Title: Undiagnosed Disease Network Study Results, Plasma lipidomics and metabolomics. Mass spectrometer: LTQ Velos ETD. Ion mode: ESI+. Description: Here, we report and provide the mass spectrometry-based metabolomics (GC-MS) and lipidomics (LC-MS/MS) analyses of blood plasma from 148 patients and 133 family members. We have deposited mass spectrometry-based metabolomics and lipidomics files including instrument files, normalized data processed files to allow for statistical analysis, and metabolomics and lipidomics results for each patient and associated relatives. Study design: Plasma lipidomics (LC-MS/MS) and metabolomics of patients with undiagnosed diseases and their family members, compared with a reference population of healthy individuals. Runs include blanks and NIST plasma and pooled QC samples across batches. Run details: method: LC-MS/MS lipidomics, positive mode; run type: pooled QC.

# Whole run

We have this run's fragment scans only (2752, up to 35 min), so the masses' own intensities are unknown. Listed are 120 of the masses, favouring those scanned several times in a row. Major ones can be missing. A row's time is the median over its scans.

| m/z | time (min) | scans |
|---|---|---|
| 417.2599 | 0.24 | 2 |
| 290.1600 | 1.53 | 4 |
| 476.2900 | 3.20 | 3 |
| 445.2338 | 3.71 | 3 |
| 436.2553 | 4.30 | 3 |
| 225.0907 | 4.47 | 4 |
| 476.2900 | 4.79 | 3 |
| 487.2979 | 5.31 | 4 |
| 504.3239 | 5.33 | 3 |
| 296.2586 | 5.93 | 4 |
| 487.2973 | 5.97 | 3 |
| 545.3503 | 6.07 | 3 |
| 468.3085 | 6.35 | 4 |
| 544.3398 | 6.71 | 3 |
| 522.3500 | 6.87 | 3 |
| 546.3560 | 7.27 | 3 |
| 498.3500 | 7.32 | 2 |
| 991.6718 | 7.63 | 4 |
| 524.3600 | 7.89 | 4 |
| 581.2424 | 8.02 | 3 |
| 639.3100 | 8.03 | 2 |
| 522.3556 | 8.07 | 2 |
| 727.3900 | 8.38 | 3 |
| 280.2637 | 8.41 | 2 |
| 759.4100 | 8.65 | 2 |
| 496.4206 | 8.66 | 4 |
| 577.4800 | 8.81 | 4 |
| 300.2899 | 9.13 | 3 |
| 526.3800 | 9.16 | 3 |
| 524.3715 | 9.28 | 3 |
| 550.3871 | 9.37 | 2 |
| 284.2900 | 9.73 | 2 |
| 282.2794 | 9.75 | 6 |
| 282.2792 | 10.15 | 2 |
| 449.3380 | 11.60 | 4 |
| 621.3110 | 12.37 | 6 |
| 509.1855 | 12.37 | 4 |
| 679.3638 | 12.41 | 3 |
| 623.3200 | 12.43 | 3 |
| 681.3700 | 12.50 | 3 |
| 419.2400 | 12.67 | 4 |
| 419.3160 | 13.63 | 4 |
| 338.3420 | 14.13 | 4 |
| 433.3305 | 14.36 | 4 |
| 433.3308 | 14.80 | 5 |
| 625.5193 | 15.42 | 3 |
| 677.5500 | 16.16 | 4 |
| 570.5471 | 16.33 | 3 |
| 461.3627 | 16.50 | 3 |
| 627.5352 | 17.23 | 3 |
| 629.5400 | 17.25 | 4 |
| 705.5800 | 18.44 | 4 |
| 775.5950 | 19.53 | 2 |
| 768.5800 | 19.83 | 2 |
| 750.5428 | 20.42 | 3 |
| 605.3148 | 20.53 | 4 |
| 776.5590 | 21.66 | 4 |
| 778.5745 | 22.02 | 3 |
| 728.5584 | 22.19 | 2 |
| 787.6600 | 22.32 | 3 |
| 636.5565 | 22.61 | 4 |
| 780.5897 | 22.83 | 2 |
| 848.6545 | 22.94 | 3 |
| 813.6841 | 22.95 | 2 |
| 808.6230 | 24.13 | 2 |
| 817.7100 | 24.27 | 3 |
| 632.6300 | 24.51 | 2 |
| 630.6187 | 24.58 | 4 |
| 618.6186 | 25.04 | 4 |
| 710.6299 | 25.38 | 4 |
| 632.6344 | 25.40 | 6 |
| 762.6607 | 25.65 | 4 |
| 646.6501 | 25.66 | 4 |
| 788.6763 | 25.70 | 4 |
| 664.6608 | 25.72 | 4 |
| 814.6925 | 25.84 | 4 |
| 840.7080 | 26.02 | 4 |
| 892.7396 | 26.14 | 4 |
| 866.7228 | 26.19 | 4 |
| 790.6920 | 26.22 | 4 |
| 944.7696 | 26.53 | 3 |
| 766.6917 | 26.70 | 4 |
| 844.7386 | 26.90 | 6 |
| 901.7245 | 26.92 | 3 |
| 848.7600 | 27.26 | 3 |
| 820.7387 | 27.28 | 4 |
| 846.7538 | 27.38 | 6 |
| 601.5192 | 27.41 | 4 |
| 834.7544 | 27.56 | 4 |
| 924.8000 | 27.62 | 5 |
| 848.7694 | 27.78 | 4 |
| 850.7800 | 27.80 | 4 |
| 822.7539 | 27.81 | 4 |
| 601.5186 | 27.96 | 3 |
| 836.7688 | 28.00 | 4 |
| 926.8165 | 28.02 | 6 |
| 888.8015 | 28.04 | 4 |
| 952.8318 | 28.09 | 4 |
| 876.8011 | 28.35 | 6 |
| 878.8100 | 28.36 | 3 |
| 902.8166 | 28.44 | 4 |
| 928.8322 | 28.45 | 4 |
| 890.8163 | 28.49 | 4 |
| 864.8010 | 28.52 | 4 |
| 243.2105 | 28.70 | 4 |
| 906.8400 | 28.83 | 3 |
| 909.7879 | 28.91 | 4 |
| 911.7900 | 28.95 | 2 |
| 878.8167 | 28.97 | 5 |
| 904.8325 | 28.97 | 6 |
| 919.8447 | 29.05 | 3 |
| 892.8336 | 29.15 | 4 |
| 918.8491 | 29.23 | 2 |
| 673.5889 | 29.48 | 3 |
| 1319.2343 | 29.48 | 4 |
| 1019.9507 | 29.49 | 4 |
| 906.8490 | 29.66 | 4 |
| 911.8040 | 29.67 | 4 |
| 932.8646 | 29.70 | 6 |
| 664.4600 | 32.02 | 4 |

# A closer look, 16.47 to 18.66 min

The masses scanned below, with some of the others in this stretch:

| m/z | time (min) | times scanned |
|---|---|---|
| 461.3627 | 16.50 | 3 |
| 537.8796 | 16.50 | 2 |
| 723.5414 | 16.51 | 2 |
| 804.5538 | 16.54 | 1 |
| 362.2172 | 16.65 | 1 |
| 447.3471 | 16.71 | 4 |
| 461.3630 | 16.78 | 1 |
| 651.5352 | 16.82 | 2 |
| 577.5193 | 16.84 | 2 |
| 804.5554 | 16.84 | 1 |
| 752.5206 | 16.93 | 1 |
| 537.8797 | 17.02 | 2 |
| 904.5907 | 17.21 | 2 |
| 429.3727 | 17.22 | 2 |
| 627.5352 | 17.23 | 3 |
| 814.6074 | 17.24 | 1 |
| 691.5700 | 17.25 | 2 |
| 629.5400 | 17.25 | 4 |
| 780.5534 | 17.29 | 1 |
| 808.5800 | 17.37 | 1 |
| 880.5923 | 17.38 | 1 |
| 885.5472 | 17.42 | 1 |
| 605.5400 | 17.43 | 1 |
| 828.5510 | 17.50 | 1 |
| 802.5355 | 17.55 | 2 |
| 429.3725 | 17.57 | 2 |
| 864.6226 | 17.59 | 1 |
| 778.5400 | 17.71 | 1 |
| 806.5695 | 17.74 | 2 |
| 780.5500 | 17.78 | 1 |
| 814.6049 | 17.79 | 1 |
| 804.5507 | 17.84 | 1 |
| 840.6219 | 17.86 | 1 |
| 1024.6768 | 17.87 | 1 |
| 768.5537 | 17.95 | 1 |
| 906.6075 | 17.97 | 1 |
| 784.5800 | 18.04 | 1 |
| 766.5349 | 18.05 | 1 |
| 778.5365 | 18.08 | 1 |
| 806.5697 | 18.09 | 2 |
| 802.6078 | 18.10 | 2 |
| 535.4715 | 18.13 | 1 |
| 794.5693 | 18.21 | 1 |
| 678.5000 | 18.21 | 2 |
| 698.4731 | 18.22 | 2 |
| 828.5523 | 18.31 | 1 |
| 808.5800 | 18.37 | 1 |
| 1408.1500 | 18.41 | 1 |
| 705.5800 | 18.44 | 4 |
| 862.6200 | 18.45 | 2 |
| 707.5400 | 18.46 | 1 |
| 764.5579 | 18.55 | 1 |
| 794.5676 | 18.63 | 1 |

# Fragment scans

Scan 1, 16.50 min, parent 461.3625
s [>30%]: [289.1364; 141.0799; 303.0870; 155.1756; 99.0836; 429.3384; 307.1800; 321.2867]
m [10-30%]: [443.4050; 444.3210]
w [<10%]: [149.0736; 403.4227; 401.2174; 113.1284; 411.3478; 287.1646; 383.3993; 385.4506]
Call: The ion is C29H49O4+. This scan alone may not settle the call. Much of the strong signal is not assigned to this ion.

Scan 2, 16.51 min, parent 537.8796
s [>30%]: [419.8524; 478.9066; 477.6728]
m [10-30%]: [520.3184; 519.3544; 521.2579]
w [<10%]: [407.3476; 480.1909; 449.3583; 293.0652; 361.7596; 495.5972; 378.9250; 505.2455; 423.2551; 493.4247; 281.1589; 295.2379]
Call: Likely inorganic or metal-containing ion. This scan alone may not settle the call.

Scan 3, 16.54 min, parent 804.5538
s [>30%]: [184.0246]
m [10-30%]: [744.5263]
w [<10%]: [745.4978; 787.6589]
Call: A weak lead: PC 38:7, C46H78NO8P, [M+H]+.
Annotated peaks:
- 184.0246 = C7H6NO5+

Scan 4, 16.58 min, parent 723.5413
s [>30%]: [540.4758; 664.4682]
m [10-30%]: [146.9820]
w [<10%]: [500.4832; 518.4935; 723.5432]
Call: A weak lead: SM 34:2;O2, C39H77N2O6P, [M+Na]+.
Annotated peaks:
- 146.9820 = C2H5NaO4P+
- 664.4682 = C36H68NNaO6P+
- 723.5432 = C39H77N2NaO6P+ precursor

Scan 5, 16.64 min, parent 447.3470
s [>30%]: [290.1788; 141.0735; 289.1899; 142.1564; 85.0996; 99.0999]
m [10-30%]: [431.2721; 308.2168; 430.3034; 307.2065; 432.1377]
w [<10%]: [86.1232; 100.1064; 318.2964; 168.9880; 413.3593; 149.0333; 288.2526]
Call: Ion formula probably C28H47O4+. Much of the strong signal is not assigned to this ion.

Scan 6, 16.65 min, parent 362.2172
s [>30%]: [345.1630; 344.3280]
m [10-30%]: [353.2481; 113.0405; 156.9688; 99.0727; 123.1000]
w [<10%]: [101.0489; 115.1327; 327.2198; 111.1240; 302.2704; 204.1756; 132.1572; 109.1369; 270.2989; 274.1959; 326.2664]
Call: The ion is C17H32NO7+. This scan alone may not settle the call.

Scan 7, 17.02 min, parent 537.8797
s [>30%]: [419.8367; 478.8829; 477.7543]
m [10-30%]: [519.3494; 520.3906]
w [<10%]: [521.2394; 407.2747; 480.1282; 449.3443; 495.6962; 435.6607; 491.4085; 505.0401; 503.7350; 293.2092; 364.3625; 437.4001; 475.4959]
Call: Likely inorganic or metal-containing ion. This scan alone may not settle the call.

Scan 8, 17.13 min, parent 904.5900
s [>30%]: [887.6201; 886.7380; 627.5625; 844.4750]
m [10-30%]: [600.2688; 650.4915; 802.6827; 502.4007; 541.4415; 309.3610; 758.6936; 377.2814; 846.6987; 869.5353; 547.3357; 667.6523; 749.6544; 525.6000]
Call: Ion formula probably C47H87NO13P+.

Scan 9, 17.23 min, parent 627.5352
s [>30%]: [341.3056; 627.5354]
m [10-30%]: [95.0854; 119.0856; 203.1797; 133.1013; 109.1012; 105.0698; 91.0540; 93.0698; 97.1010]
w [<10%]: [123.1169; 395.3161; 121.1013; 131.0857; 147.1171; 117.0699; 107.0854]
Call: Ion formula probably C41H71O4+.
Annotated peaks:
- 91.0540 = C7H7+
- 93.0698 = C7H9+
- 95.0854 = C7H11+
- 97.1010 = C7H13+
- 105.0698 = C8H9+
- 107.0854 = C8H11+
- 109.1012 = C8H13+
- 117.0699 = C9H9+
- 119.0856 = C9H11+
- 121.1013 = C9H13+
- 123.1169 = C9H15+
- 131.0857 = C10H11+
- 133.1013 = C10H13+
- 147.1171 = C11H15+
- 203.1797 = C15H23+
- 341.3056 = C21H41O3+
- 395.3161 = C24H43O4+
- 627.5354 = C41H71O4+ precursor

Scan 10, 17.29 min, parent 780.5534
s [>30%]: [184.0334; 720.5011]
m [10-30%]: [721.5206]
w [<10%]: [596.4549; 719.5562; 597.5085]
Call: Ion formula probably C44H79NO8P+.

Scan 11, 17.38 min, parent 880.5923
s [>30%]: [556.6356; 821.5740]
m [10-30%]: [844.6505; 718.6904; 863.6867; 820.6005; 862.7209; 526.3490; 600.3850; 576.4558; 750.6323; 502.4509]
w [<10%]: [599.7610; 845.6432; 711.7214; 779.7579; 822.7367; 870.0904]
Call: Ion formula probably C45H87NO13P+. This scan alone may not settle the call.

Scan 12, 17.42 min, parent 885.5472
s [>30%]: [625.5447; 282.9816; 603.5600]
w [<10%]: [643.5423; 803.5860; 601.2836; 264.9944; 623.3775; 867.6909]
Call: Ion formula probably C45H83NaO13P+. This scan alone may not settle the call.
Annotated peaks:
- 282.9816 = C5H9NaO10P+

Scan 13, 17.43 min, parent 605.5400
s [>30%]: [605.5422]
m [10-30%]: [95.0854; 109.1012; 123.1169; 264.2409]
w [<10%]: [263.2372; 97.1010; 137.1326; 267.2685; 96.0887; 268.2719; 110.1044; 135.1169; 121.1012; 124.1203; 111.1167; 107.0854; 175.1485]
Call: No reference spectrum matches. Formula candidates: C41H69N2O+ 0.12. Low-mass fragments fit 137.1326 C10H17+, 135.1169 C10H15+, 123.1169 C9H15+, 121.1012 C9H13+, 111.1167 C8H15+, 109.1012 C8H13+, 107.0854 C8H11+, 97.1010 C7H13+, 95.0854 C7H11+.

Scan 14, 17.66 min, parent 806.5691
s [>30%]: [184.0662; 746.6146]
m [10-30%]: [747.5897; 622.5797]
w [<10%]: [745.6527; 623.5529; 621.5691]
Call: The ion is C46H81NO8P+.

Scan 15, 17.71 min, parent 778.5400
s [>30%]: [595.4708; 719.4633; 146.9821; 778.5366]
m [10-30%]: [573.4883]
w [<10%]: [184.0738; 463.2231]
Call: Ion formula probably C42H78NNaO8P+.
Annotated peaks:
- 146.9821 = C2H5NaO4P+
- 573.4883 = C37H65O4+
- 719.4633 = C39H69NaO8P+
- 778.5366 = C42H78NNaO8P+ precursor

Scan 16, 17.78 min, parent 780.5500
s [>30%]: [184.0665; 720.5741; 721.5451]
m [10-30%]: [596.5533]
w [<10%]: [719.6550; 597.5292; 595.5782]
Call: Ion formula probably C44H79NO8P+. This scan alone may not settle the call.

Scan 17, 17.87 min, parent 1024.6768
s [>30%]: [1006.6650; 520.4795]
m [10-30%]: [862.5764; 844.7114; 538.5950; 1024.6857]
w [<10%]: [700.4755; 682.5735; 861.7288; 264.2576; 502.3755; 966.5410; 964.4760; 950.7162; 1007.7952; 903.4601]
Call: Ion formula probably C52H98NO18+. This scan alone may not settle the call.
Annotated peaks:
- 862.5764 = C41H84NO17+
- 1006.6650 = C52H96NO17+
- 1024.6857 = C52H98NO18+ precursor

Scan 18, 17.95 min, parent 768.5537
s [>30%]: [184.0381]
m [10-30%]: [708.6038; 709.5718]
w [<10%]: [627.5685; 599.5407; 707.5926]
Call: Ion formula probably C43H79NO8P+.

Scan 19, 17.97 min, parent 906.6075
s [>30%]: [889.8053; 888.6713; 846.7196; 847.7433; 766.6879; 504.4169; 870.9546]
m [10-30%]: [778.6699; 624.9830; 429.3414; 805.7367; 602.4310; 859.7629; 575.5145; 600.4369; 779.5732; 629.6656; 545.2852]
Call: Ion formula probably C47H89NO13P+. This ion alone may not settle the call. Much of the strong signal is not assigned to this ion.

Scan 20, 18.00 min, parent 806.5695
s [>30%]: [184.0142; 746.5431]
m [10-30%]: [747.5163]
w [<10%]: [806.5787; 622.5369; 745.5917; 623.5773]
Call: Ion formula probably C46H81NO8P+. This scan alone may not settle the call.
Annotated peaks:
- 622.5369 = C45H68N+
- 806.5787 = C46H81NO8P+ precursor

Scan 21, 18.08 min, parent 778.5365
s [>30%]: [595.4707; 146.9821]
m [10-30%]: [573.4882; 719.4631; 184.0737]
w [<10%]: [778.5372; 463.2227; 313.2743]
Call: Ion formula probably C42H78NNaO8P+.
Annotated peaks:
- 146.9821 = C2H5NaO4P+
- 463.2227 = C23H37NaO6P+
- 573.4882 = C37H65O4+
- 719.4631 = C39H69NaO8P+
- 778.5372 = C42H78NNaO8P+ precursor

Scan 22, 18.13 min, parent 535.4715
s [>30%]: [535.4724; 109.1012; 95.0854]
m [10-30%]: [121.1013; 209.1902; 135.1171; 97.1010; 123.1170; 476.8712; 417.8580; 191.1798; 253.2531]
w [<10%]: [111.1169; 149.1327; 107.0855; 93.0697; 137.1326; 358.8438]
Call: Ion formula probably C34H63O4+.
Annotated peaks:
- 93.0697 = C7H9+
- 95.0854 = C7H11+
- 97.1010 = C7H13+
- 107.0855 = C8H11+
- 109.1012 = C8H13+
- 111.1169 = C8H15+
- 121.1013 = C9H13+
- 123.1170 = C9H15+
- 135.1171 = C10H15+
- 137.1326 = C10H17+
- 149.1327 = C11H17+
- 191.1798 = C14H23+
- 209.1902 = C14H25O+
- 253.2531 = C17H33O+
- 535.4724 = C34H63O4+ precursor

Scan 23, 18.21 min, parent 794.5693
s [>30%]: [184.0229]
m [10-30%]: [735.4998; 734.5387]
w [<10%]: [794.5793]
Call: Ion formula probably C45H81NO8P+. This scan alone may not settle the call.

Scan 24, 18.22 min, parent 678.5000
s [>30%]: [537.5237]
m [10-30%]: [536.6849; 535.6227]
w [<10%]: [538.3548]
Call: Ion formula probably C44H69ClNO2+. This scan alone may not settle the call.

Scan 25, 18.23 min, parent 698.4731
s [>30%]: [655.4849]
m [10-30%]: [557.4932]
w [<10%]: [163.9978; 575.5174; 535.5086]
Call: The ion is C36H70NNaO8P+. This scan alone may not settle the call. Much of the strong signal is not assigned to this ion.

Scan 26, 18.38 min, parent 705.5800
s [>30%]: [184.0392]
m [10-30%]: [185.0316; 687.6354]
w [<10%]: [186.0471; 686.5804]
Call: Ion formula probably C40H82O7P+. This scan alone may not settle the call. Much of the strong signal is not assigned to this ion.

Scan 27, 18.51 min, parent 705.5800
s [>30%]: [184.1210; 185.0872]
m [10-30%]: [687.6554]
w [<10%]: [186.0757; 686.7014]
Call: Ion formula probably C40H82O7P+. This scan alone may not settle the call. Much of the strong signal is not assigned to this ion.

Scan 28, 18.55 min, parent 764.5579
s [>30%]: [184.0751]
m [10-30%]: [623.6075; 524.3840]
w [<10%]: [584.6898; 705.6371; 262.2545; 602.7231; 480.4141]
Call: Probably PC O-36:6, C44H78NO7P, as [M+H]+.
Annotated peaks:
- 184.0751 = C12H10NO+

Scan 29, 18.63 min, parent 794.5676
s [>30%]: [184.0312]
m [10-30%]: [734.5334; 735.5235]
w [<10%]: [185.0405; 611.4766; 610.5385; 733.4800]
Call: Ion C45H81NO8P+, likely [M+H]+ of C45H80NO8P; structure open.

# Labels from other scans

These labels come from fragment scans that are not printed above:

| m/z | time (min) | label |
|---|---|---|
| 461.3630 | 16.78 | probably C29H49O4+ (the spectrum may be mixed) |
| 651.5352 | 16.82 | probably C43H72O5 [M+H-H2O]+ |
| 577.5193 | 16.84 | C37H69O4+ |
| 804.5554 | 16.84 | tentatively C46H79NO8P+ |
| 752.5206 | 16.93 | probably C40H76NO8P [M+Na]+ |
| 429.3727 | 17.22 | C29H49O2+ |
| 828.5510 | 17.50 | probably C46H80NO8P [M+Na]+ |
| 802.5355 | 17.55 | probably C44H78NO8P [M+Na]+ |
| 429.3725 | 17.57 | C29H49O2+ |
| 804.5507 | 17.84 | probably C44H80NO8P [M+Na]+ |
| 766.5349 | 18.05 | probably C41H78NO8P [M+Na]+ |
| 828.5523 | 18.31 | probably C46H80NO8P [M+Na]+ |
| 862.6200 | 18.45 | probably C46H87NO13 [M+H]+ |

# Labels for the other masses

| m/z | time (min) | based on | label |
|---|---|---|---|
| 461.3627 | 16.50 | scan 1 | probably C29H49O4+ (the spectrum may be mixed) |
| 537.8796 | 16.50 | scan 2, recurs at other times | probably an inorganic or metal-containing ion (perhaps background, or a peak's tail) |
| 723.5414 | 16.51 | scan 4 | tentatively SM 34:2;O2, C39H77N2O6P [M+Na]+ |
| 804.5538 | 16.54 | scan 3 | tentatively PC 38:7, C46H78NO8P [M+H]+ |
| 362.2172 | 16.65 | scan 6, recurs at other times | probably C17H32NO7+ (perhaps background, or a peak's tail) |
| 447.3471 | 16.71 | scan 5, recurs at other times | tentatively C28H47O4+ (the spectrum may be mixed) (perhaps background, or a peak's tail) |
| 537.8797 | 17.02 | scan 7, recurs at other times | probably an inorganic or metal-containing ion (perhaps background, or a peak's tail) |
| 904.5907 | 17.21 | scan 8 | tentatively C47H87NO13P+ |
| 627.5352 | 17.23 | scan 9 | tentatively C41H71O4+ |
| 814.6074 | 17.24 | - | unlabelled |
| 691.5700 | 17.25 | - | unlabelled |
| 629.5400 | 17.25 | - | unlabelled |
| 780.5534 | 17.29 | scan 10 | tentatively C44H79NO8P+ |
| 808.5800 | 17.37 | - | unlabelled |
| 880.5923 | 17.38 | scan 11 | tentatively C45H87NO13P+ |
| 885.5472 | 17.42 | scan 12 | tentatively C45H83NaO13P+ |
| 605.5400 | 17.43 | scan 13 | unlabelled |
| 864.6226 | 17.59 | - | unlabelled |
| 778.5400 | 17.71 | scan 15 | tentatively C42H78NNaO8P+ |
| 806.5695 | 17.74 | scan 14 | probably C46H81NO8P+ |
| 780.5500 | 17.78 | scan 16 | tentatively C44H79NO8P+ |
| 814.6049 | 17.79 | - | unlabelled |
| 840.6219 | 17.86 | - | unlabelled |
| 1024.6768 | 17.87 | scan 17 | tentatively C52H98NO18+ |
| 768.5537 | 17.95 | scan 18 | tentatively C43H79NO8P+ |
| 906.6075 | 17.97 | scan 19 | tentatively C47H89NO13P+ (the spectrum may be mixed) |
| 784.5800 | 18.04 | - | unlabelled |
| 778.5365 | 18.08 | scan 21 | tentatively C42H78NNaO8P+ |
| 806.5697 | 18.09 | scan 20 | tentatively C46H81NO8P+ |
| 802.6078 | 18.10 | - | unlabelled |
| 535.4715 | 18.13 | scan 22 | tentatively C34H63O4+ |
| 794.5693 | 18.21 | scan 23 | tentatively C45H81NO8P+ |
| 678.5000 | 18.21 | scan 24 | tentatively C44H69ClNO2+ |
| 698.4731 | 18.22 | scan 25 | probably C36H70NNaO8P+ (the spectrum may be mixed) |
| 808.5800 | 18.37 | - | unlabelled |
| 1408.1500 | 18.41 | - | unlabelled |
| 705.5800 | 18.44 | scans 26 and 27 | tentatively C40H82O7P+ (the spectrum may be mixed) |
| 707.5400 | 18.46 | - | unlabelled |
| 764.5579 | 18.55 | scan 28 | likely PC O-36:6, C44H78NO7P [M+H]+ |
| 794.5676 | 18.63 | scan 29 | probably C45H80NO8P [M+H]+ |